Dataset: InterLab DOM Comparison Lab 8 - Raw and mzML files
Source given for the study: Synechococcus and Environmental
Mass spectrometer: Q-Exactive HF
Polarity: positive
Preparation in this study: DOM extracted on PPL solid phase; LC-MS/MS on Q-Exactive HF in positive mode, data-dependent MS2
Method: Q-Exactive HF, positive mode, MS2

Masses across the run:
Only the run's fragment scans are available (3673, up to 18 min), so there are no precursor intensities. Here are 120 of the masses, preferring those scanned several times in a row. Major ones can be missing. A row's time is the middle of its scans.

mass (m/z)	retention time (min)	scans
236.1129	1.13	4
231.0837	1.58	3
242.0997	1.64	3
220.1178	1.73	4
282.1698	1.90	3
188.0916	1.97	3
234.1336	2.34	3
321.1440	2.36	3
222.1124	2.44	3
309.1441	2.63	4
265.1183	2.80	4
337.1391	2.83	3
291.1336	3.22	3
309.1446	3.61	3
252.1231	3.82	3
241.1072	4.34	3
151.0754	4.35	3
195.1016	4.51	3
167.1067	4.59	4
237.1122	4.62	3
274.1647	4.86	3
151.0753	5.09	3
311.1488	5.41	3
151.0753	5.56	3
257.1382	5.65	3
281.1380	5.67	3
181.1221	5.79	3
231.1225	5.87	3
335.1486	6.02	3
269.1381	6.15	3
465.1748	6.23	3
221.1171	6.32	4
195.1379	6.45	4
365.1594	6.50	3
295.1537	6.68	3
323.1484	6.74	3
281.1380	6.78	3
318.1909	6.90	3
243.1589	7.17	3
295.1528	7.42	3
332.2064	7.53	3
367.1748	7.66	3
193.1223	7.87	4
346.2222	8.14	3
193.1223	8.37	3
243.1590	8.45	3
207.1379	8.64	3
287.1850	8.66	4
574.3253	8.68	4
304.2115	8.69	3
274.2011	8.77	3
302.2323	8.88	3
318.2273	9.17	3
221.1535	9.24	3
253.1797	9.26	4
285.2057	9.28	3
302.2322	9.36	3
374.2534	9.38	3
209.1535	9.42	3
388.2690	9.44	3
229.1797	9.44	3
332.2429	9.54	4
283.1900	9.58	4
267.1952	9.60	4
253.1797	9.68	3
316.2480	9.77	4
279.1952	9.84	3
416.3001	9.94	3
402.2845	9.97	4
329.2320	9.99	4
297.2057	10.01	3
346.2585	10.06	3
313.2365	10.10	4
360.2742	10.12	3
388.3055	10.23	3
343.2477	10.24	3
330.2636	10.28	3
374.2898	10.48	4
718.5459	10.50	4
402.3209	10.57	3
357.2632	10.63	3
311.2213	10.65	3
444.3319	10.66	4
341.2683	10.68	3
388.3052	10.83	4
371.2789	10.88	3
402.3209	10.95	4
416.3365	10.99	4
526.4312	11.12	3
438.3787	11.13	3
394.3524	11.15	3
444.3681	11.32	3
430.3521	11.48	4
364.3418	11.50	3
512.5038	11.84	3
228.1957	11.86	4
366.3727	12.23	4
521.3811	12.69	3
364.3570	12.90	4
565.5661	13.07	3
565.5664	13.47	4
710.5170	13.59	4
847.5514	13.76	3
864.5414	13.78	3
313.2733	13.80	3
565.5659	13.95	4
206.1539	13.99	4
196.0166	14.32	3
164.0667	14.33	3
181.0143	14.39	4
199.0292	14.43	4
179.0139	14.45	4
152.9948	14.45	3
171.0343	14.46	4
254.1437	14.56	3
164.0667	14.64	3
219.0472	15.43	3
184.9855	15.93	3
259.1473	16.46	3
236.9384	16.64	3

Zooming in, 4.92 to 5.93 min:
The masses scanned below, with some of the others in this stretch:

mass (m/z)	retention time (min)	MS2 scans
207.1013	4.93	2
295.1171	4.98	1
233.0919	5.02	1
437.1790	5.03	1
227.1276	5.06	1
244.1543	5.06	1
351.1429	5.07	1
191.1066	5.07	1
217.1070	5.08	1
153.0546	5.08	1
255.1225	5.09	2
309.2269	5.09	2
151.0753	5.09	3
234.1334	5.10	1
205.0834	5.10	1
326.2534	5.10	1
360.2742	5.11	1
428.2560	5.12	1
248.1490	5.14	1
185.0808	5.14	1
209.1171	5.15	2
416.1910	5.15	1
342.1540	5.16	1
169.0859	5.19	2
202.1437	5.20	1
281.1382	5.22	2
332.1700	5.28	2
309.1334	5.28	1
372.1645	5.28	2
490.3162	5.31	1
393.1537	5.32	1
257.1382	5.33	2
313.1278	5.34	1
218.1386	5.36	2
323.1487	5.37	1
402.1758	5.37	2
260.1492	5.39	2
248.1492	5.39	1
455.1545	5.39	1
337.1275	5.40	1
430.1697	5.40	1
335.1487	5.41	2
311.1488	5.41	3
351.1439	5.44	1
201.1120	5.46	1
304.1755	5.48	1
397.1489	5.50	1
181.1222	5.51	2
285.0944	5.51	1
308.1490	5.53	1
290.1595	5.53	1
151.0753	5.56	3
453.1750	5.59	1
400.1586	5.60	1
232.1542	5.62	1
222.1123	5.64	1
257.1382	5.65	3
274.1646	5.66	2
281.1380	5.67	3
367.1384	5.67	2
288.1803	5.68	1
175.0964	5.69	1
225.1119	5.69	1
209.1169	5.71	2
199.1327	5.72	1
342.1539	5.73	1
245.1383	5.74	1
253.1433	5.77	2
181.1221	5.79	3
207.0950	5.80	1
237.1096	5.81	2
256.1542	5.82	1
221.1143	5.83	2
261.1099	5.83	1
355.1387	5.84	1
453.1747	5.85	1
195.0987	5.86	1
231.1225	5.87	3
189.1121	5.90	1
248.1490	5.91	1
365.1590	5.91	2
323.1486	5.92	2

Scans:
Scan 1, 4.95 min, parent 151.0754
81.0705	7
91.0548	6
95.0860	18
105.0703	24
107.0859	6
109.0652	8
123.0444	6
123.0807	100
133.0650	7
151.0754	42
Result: Composition C9H11O2+; not identified further.
Fragment ions:
  81.0705: C6H9+ (loss of C3H2O2)
  91.0548: C7H7+ (loss of C2H4O2)
  95.0860: C7H11+ (loss of C2O2)
  105.0703: C8H9+ (loss of CH2O2)
  107.0859: C8H11+ (loss of CO2)
  109.0652: C7H9O+ (loss of C2H2O)
  123.0444: C7H7O2+ (loss of C2H4)
  123.0807: C8H11O+ (loss of CO)
  133.0650: C9H9O+ (loss of H2O)
  151.0754: C9H11O2+ (precursor)

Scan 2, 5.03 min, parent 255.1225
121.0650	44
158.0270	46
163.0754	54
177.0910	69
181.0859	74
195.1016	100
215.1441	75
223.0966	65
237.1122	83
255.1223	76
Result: Composition C13H19O5+; not identified further.
Fragment ions:
  121.0650: C8H9O+
  163.0754: C10H11O2+ (loss of C3H8O3)
  177.0910: C11H13O2+ (loss of C2H6O3)
  181.0859: C10H13O3+ (loss of C3H6O2)
  195.1016: C11H15O3+ (loss of C2H4O2)
  223.0966: C12H15O4+ (loss of CH4O)
  237.1122: C13H17O4+ (loss of H2O)
  255.1223: C13H19O5+ (precursor)

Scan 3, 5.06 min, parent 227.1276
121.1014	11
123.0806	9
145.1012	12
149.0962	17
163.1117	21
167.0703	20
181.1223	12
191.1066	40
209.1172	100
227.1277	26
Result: Composition C12H19O4+; not identified further.
Fragment ions:
  121.1014: C9H13+
  123.0806: C8H11O+
  145.1012: C11H13+
  149.0962: C10H13O+ (loss of C2H6O3)
  163.1117: C11H15O+ (loss of CH2O2 + H2O)
  167.0703: C9H11O3+ (loss of C3H8O)
  181.1223: C11H17O2+ (loss of CH2O2)
  191.1066: C12H15O2+ (loss of 2 H2O)
  209.1172: C12H17O3+ (loss of H2O)
  227.1277: C12H19O4+ (precursor)

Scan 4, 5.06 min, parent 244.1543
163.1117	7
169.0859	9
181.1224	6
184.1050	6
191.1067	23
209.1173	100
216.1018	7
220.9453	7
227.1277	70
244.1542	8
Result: Composition C12H22NO4+; not identified further.
Fragment ions:
  163.1117: C11H15O+
  169.0859: C9H13O3+ (loss of C3H9NO)
  181.1224: C11H17O2+ (loss of CH5NO2)
  191.1067: C12H15O2+ (loss of 2 H2O + NH3)
  209.1173: C12H17O3+ (loss of H2O + NH3)
  227.1277: C12H19O4+ (loss of NH3)
  244.1542: C12H22NO4+ (precursor)

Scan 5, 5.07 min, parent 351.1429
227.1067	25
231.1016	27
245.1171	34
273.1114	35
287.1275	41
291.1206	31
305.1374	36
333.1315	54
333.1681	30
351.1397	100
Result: Losses from the precursor: CH2O2 to 305.1374, CH2O2 + H2O to 287.1275. No confident formula. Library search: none.

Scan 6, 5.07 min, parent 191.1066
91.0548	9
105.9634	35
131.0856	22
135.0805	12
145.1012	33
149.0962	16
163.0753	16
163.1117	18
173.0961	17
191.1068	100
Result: Composition C12H15O2+; not identified further.
Fragment ions:
  91.0548: C7H7+
  131.0856: C10H11+ (loss of C2H4O2)
  135.0805: C9H11O+ (loss of C3H4O)
  145.1012: C11H13+ (loss of CH2O2)
  149.0962: C10H13O+ (loss of C2H2O)
  163.0753: C10H11O2+ (loss of C2H4)
  163.1117: C11H15O+ (loss of CO)
  173.0961: C12H13O+ (loss of H2O)
  191.1068: C12H15O2+ (precursor)

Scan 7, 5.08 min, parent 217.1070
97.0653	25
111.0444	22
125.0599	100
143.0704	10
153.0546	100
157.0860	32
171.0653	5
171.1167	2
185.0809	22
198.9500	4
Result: Ion C10H17O5+, likely [M+H]+ of C10H16O5; structure open.
Fragment ions:
  97.0653: C6H9O+
  111.0444: C6H7O2+
  125.0599: C7H9O2+ (loss of C3H8O3)
  143.0704: C7H11O3+ (loss of C3H6O2)
  153.0546: C8H9O3+
  157.0860: C8H13O3+ (loss of C2H4O2)
  171.0653: C8H11O4+ (loss of C2H6O)
  185.0809: C9H13O4+ (loss of CH4O)
Candidates for C10H16O5 [M+H]+, with the chance of each:
  6% dimethyl 4-oxooctanedioate, COC(=O)CCCC(=O)CCC(=O)OC
  4% dimethyl 3-acetylhexanedioate, COC(=O)CCC(CC(=O)OC)C(C)=O
  90% something else

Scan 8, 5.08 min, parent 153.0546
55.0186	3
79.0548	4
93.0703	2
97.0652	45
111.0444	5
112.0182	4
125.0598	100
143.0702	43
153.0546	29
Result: Composition C8H9O3+; not identified further.
Fragment ions:
  79.0548: C6H7+ (loss of C2H2O3)
  97.0652: C6H9O+ (loss of C2O2)
  111.0444: C6H7O2+ (loss of C2H2O)
  125.0598: C7H9O2+ (loss of CO)
  153.0546: C8H9O3+ (precursor)

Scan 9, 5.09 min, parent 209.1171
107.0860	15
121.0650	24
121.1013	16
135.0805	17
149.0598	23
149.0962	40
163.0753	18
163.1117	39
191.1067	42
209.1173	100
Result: Composition C12H17O3+; not identified further.
Fragment ions:
  107.0860: C8H11+
  121.0650: C8H9O+ (loss of C4H8O2)
  121.1013: C9H13+ (loss of C3H4O3)
  135.0805: C9H11O+ (loss of C3H6O2)
  149.0598: C9H9O2+ (loss of C3H8O)
  149.0962: C10H13O+ (loss of C2H4O2)
  163.0753: C10H11O2+ (loss of C2H6O)
  163.1117: C11H15O+ (loss of CH2O2)
  191.1067: C12H15O2+ (loss of H2O)
  209.1173: C12H17O3+ (precursor)

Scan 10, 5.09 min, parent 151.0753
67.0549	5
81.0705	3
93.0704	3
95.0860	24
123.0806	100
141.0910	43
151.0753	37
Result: Composition C9H11O2+; not identified further.
Fragment ions:
  67.0549: C5H7+ (loss of C4H4O2)
  95.0860: C7H11+ (loss of C2O2)
  123.0806: C8H11O+ (loss of CO)
  151.0753: C9H11O2+ (precursor)

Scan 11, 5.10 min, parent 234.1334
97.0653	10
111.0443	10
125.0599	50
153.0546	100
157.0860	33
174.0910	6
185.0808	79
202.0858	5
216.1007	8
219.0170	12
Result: Elutes with scan 7, and together they fit one molecule, C10H16O5, as [M+H]+ there and [M+NH4]+ here. That would make the ion C10H20NO5+.
Fragment ions:
  97.0653: C6H9O+
  111.0443: C6H7O2+
  125.0599: C7H9O2+
  153.0546: C8H9O3+
  157.0860: C8H13O3+ (loss of C2H7NO2)
  185.0808: C9H13O4+
Candidates for C10H16O5 [M+NH4]+, with the chance of each:
  7% dimethyl 3-acetylhexanedioate, COC(=O)CCC(CC(=O)OC)C(C)=O
  4% dimethyl 4-oxooctanedioate, COC(=O)CCCC(=O)CCC(=O)OC
  89% something else

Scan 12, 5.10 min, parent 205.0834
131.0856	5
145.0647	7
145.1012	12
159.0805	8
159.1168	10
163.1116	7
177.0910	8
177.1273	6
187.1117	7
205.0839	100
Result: Best ion formula, uncertain: C10H14NaO3+.

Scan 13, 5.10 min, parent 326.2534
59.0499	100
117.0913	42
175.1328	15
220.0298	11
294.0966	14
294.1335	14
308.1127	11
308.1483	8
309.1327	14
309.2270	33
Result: [M+NH4]+ of C15H32O6; probably PPG (5), CC(O)COC(C)COC(C)COC(C)COC(C)CO or a near isomer. Likely class: Organooxygen compounds.
Fragment ions:
  59.0499: C3H7O+
  117.0913: C6H13O2+
  175.1328: C9H19O3+
  309.2270: C15H33O6+ (loss of NH3)
Candidates for C15H32O6 [M+NH4]+, with the chance of each:
  40% PPG (5), CC(O)COC(C)COC(C)COC(C)COC(C)CO
  7% OCCCOCCCOCCCOCCCOCCCO
  5% CC(O)COC(C)COCC(C)OCC(C)OCC(C)O
  4% CC(O)COCC(C)OC(C)COCC(C)OC(C)CO
  44% something else

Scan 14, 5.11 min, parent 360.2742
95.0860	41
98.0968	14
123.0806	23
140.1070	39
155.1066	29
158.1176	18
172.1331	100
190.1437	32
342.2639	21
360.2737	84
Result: Ion C19H38NO5+, likely [M+H]+ of C19H37NO5; structure open.
Fragment ions:
  95.0860: C7H11+
  98.0968: C6H12N+
  123.0806: C8H11O+
  140.1070: C8H14NO+
  155.1066: C9H15O2+
  158.1176: C8H16NO2+
  172.1331: C9H18NO2+
  190.1437: C9H20NO3+
  342.2639: C19H36NO4+ (loss of H2O)
  360.2737: C19H38NO5+ (precursor)

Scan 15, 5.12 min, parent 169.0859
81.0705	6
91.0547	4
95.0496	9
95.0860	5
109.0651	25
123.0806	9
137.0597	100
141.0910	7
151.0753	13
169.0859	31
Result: Composition C9H13O3+; not identified further.
Fragment ions:
  81.0705: C6H9+ (loss of C3H4O3)
  91.0547: C7H7+ (loss of C2H6O3)
  95.0496: C6H7O+ (loss of C3H6O2)
  95.0860: C7H11+ (loss of C2H2O3)
  109.0651: C7H9O+ (loss of C2H4O2)
  123.0806: C8H11O+ (loss of CH2O2)
  137.0597: C8H9O2+ (loss of CH4O)
  141.0910: C8H13O2+ (loss of CO)
  151.0753: C9H11O2+ (loss of H2O)
  169.0859: C9H13O3+ (precursor)

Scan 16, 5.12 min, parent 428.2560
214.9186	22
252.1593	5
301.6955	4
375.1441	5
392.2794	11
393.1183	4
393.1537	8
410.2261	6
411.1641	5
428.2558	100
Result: Losses from the precursor: HCl to 392.2794. No confident formula. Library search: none.

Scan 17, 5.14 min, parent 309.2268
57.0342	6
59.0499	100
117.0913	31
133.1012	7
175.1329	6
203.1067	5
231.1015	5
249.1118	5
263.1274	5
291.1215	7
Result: Comes out with scan 13, and together they fit one molecule, C15H32O6, as [M+NH4]+ there and [M+H]+ here. So this ion is probably C15H33O6+.
Fragment ions:
  57.0342: C3H5O+
  59.0499: C3H7O+
  117.0913: C6H13O2+
  133.1012: C10H13+
  175.1329: C9H19O3+

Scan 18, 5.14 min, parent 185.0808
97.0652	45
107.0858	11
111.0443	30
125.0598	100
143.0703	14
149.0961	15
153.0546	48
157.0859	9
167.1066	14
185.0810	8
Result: Composition C9H13O4+; not identified further.
Fragment ions:
  97.0652: C6H9O+ (loss of C3H4O3)
  107.0858: C8H11+ (loss of CH2O4)
  111.0443: C6H7O2+ (loss of C3H6O2)
  125.0598: C7H9O2+ (loss of C2H4O2)
  143.0703: C7H11O3+ (loss of C2H2O)
  153.0546: C8H9O3+ (loss of CH4O)
  157.0859: C8H13O3+ (loss of CO)
  185.0810: C9H13O4+ (precursor)

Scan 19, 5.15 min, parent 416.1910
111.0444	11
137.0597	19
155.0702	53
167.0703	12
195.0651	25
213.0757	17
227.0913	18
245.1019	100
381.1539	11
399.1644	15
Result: Ion C19H30NO9+, likely [M+NH4]+ of C19H26O9; structure open.
Fragment ions:
  111.0444: C6H7O2+
  137.0597: C8H9O2+
  155.0702: C8H11O3+
  167.0703: C9H11O3+
  195.0651: C10H11O4+
  213.0757: C10H13O5+
  227.0913: C11H15O5+
  245.1019: C11H17O6+

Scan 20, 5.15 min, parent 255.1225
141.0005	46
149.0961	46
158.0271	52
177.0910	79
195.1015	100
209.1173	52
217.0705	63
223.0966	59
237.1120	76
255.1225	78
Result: Composition C13H19O5+; not identified further.
Fragment ions:
  149.0961: C10H13O+
  177.0910: C11H13O2+ (loss of C2H6O3)
  195.1015: C11H15O3+ (loss of C2H4O2)
  209.1173: C12H17O3+ (loss of CH2O2)
  223.0966: C12H15O4+ (loss of CH4O)
  237.1120: C13H17O4+ (loss of H2O)
  255.1225: C13H19O5+ (precursor)

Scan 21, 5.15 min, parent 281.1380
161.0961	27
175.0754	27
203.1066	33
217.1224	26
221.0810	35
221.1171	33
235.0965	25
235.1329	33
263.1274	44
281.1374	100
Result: Composition C15H21O5+; not identified further.
Fragment ions:
  161.0961: C11H13O+
  175.0754: C11H11O2+
  203.1066: C13H15O2+ (loss of C2H6O3)
  217.1224: C14H17O2+ (loss of CH2O2 + H2O)
  221.0810: C12H13O4+ (loss of C3H8O)
  221.1171: C13H17O3+ (loss of C2H4O2)
  235.0965: C13H15O4+ (loss of C2H6O)
  235.1329: C14H19O3+ (loss of CH2O2)
  263.1274: C15H19O4+ (loss of H2O)
  281.1374: C15H21O5+ (precursor)

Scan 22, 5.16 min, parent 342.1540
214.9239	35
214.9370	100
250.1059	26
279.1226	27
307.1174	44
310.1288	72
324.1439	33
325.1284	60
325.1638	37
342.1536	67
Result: Composition C16H24NO7+; not identified further.
Fragment ions:
  279.1226: C15H19O5+ (loss of CH5NO2)
  307.1174: C16H19O6+ (loss of H2O + NH3)
  310.1288: C15H20NO6+ (loss of CH4O)
  324.1439: C16H22NO6+ (loss of H2O)
  325.1284: C16H21O7+ (loss of NH3)
  342.1536: C16H24NO7+ (precursor)

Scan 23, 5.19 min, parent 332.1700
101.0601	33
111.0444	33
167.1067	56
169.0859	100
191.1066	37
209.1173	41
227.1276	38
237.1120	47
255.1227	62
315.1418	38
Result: Ion C15H26NO7+, likely [M+NH4]+ of C15H22O7; structure open.
Fragment ions:
  101.0601: C5H9O2+
  111.0444: C6H7O2+
  167.1067: C10H15O2+
  169.0859: C9H13O3+
  191.1066: C12H15O2+
  209.1173: C12H17O3+
  227.1276: C12H19O4+
  237.1120: C13H17O4+
  255.1227: C13H19O5+ (loss of C2H7NO2)

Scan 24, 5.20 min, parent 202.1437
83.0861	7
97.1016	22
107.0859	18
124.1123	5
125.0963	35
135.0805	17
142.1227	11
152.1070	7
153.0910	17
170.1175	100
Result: Composition C10H20NO3+; not identified further. Likely class: Fatty Acyls.
Fragment ions:
  83.0861: C6H11+
  97.1016: C7H13+
  107.0859: C8H11+
  124.1123: C8H14N+ (loss of C2H6O3)
  125.0963: C8H13O+ (loss of C2H7NO2)
  135.0805: C9H11O+
  142.1227: C8H16NO+ (loss of C2H4O2)
  152.1070: C9H14NO+
  153.0910: C9H13O2+
  170.1175: C9H16NO2+ (loss of CH4O)

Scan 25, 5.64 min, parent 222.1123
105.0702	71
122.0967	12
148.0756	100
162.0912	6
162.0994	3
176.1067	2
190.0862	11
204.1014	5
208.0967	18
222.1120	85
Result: Ion C12H16NO3+, likely [M+H]+ of C12H15NO3; structure open. Likely class: Fatty Acyls.
Fragment ions:
  105.0702: C8H9+
  122.0967: C8H12N+
  148.0756: C9H10NO+ (loss of C3H6O2)
  162.0912: C10H12NO+ (loss of C2H4O2)
  190.0862: C11H12NO2+ (loss of CH4O)
  204.1014: C12H14NO2+ (loss of H2O)
  208.0967: C11H14NO3+ (loss of CH2)
  222.1120: C12H16NO3+ (precursor)
Candidates for C12H15NO3 [M+H]+, with the chance of each:
  18% methyl 3-oxo-3-(2-phenylethylamino)propanoate, COC(=O)CC(=O)NCCc1ccccc1
  4% O=C(O)CCC(=O)NCCc1ccccc1
  78% something else

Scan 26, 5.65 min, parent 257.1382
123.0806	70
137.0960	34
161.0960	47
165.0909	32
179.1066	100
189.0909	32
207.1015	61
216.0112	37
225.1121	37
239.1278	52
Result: Composition C13H21O5+; not identified further.
Fragment ions:
  123.0806: C8H11O+
  137.0960: C9H13O+
  161.0960: C11H13O+
  165.0909: C10H13O2+ (loss of C3H8O3)
  179.1066: C11H15O2+ (loss of C2H6O3)
  189.0909: C12H13O2+
  207.1015: C12H15O3+
  225.1121: C12H17O4+ (loss of CH4O)
  239.1278: C13H19O4+ (loss of H2O)

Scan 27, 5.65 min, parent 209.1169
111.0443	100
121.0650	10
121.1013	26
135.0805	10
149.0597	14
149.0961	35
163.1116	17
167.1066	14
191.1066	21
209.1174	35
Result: Composition C12H17O3+; not identified further.
Fragment ions:
  111.0443: C6H7O2+ (loss of C6H10O)
  121.0650: C8H9O+ (loss of C4H8O2)
  121.1013: C9H13+ (loss of C3H4O3)
  135.0805: C9H11O+ (loss of C3H6O2)
  149.0597: C9H9O2+ (loss of C3H8O)
  149.0961: C10H13O+ (loss of C2H4O2)
  163.1116: C11H15O+ (loss of CH2O2)
  167.1066: C10H15O2+ (loss of C2H2O)
  191.1066: C12H15O2+ (loss of H2O)
  209.1174: C12H17O3+ (precursor)

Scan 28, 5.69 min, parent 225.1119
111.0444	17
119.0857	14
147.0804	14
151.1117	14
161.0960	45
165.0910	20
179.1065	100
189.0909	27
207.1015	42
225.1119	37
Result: Composition C12H17O4+; not identified further.
Fragment ions:
  111.0444: C6H7O2+
  119.0857: C9H11+
  147.0804: C10H11O+ (loss of C2H6O3)
  151.1117: C10H15O+ (loss of C2H2O3)
  161.0960: C11H13O+ (loss of CH2O2 + H2O)
  165.0910: C10H13O2+ (loss of C2H4O2)
  179.1065: C11H15O2+ (loss of CH2O2)
  189.0909: C12H13O2+ (loss of 2 H2O)
  207.1015: C12H15O3+ (loss of H2O)
  225.1119: C12H17O4+ (precursor)

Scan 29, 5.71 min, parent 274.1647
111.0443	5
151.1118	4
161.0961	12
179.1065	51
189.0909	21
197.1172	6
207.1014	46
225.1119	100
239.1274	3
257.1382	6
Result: Ion C13H24NO5+, likely [M+NH4]+ of C13H20O5; structure open.
Fragment ions:
  111.0443: C6H7O2+
  161.0961: C11H13O+
  179.1065: C11H15O2+
  189.0909: C12H13O2+
  197.1172: C11H17O3+ (loss of C2H7NO2)
  207.1014: C12H15O3+
  225.1119: C12H17O4+
  257.1382: C13H21O5+ (loss of NH3)
Candidates for C13H20O5 [M+NH4]+, with the chance of each:
  21% methyl 7-(3-hydroxy-2,5-dioxocyclopentyl)heptanoate, COC(=O)CCCCCCC1C(=O)CC(O)C1=O
  5% methyl 8-oxo-8-(5-oxooxolan-2-yl)octanoate, COC(=O)CCCCCCC(=O)C1CCC(=O)O1
  3% COC(=O)CCC(=O)CCCCC1CCC(=O)O1 (in silico)
  71% something else

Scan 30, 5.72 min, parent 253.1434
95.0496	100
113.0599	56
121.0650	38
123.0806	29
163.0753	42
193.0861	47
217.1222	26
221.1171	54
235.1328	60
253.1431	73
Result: Composition C14H21O4+; not identified further.
Fragment ions:
  95.0496: C6H7O+
  113.0599: C6H9O2+
  121.0650: C8H9O+
  123.0806: C8H11O+
  163.0753: C10H11O2+ (loss of C4H10O2)
  193.0861: C11H13O3+ (loss of C3H8O)
  217.1222: C14H17O2+ (loss of 2 H2O)
  221.1171: C13H17O3+ (loss of CH4O)
  235.1328: C14H19O3+ (loss of H2O)
  253.1431: C14H21O4+ (precursor)

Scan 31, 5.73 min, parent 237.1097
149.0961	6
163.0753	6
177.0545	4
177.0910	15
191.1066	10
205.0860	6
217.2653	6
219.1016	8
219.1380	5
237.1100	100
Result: Composition C11H18NaO4+; not identified further. Another ion of the same compound would help confirm this.
Fragment ions:
  149.0961: C10H13O+
  163.0753: C10H11O2+
  177.0910: C11H13O2+
  237.1100: C11H18NaO4+ (precursor)

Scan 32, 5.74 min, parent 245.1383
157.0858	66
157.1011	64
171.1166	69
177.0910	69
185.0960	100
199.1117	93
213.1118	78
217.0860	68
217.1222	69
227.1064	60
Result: Composition C12H21O5+; not identified further. Another ion of the same compound would help confirm this.

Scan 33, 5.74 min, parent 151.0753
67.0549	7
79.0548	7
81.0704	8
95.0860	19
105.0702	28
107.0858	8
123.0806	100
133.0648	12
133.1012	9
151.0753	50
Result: Composition C9H11O2+; not identified further.
Fragment ions:
  67.0549: C5H7+ (loss of C4H4O2)
  79.0548: C6H7+ (loss of C3H4O2)
  81.0704: C6H9+ (loss of C3H2O2)
  95.0860: C7H11+ (loss of C2O2)
  105.0702: C8H9+ (loss of CH2O2)
  107.0858: C8H11+ (loss of CO2)
  123.0806: C8H11O+ (loss of CO)
  133.0648: C9H9O+ (loss of H2O)
  151.0753: C9H11O2+ (precursor)

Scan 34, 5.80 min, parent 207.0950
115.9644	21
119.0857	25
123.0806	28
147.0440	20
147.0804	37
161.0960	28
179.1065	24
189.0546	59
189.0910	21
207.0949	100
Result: By mass alone: 119.0857 C9H11+. No confident formula. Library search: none.

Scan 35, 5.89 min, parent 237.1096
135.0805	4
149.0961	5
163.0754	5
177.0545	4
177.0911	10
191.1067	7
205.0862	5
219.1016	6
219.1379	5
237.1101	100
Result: Best ion formula, uncertain: C11H18NaO4+.
Fragment ions:
  135.0805: C9H11O+
  149.0961: C10H13O+
  163.0754: C10H11O2+
  177.0911: C11H13O2+
  237.1101: C11H18NaO4+ (precursor)

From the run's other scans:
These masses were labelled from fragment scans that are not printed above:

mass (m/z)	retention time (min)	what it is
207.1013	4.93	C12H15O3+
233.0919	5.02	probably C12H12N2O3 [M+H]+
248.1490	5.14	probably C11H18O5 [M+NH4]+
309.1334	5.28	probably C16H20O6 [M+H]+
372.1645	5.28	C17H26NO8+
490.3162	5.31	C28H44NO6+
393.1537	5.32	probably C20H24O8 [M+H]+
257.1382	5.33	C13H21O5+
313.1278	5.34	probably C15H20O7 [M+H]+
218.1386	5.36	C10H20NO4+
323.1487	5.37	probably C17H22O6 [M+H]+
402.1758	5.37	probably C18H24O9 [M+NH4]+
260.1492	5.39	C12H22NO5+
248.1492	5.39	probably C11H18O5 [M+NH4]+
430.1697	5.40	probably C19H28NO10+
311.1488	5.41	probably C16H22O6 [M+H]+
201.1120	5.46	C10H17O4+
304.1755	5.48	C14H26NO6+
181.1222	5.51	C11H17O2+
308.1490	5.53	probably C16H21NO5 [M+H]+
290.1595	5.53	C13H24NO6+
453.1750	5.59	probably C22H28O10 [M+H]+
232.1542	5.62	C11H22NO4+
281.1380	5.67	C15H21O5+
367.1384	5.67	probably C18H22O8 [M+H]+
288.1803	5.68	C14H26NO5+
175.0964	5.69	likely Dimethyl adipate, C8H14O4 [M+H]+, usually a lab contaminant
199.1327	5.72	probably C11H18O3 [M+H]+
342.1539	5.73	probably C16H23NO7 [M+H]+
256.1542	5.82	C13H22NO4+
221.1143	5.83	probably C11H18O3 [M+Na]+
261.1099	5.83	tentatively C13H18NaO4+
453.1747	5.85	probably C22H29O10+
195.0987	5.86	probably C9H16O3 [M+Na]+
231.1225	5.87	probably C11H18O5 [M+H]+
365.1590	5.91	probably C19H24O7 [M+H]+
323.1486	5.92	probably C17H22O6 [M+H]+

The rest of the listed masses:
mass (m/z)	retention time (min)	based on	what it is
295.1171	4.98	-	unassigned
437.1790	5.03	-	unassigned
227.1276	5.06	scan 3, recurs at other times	C12H19O4+ (perhaps background, or a peak's tail)
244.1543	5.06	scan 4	C12H22NO4+
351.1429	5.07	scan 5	unassigned
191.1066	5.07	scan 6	C12H15O2+
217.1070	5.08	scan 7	probably C10H16O5 [M+H]+
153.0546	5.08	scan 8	C8H9O3+
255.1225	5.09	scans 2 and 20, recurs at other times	C13H19O5+ (perhaps background, or a peak's tail)
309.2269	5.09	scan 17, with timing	probably [M+H]+ of the molecule that gives 326.2534 (likely PPG (5) or an isomer), usually a lab contaminant
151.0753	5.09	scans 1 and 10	C9H11O2+
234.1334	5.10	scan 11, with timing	probably [M+NH4]+ of the molecule that gives 217.1070 (C10H16O5)
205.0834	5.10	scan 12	tentatively C10H14NaO3+
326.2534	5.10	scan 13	likely PPG (5) or an isomer, C15H32O6 [M+NH4]+, usually a lab contaminant
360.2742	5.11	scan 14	probably C19H37NO5 [M+H]+
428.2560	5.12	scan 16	unassigned
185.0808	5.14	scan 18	C9H13O4+
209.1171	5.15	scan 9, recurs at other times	C12H17O3+ (perhaps background, or a peak's tail)
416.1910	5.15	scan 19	probably C19H26O9 [M+NH4]+
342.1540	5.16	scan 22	C16H24NO7+
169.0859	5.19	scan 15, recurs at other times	C9H13O3+ (perhaps background, or a peak's tail)
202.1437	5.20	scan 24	C10H20NO3+
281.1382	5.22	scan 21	C15H21O5+
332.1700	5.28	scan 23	probably C15H22O7 [M+NH4]+
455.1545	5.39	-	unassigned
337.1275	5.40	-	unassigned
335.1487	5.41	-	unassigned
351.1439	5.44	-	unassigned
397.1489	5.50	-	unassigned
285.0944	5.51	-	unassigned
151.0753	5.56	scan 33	C9H11O2+
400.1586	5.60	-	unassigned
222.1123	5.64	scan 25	probably C12H15NO3 [M+H]+
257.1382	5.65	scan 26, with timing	probably [M+H]+ of the molecule that gives 274.1646 (C13H20O5)
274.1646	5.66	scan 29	probably C13H20O5 [M+NH4]+
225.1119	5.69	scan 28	C12H17O4+
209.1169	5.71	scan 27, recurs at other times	C12H17O3+ (perhaps background, or a peak's tail)
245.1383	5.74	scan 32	probably C12H21O5+
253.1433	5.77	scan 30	C14H21O4+
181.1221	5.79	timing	probably [M+H-H2O]+ of the molecule that gives 199.1327 (C11H18O3)
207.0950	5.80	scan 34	unassigned
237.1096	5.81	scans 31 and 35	probably C11H18NaO4+
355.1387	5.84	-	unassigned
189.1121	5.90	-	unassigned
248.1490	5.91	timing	probably [M+NH4]+ of the molecule that gives 231.1225 (C11H18O5)

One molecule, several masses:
- At 5.08 min, 2 masses probably come from one molecule, C10H16O5: 217.1070 [M+H]+ and 234.1334 [M+NH4]+.
- At 5.10 min, 2 masses probably come from one molecule, likely PPG (5) or an isomer (C15H32O6), usually a lab contaminant: 326.2534 [M+NH4]+ and 309.2269 [M+H]+.
- At 5.66 min, 2 masses probably come from one molecule, C13H20O5: 274.1646 [M+NH4]+ and 257.1382 [M+H]+.
- At 5.72 min, 2 masses probably come from one molecule, C11H18O3: 199.1327 [M+H]+ and 181.1221 [M+H-H2O]+.
- At 5.87 min, 2 masses probably come from one molecule, C11H18O5: 231.1225 [M+H]+ and 248.1490 [M+NH4]+.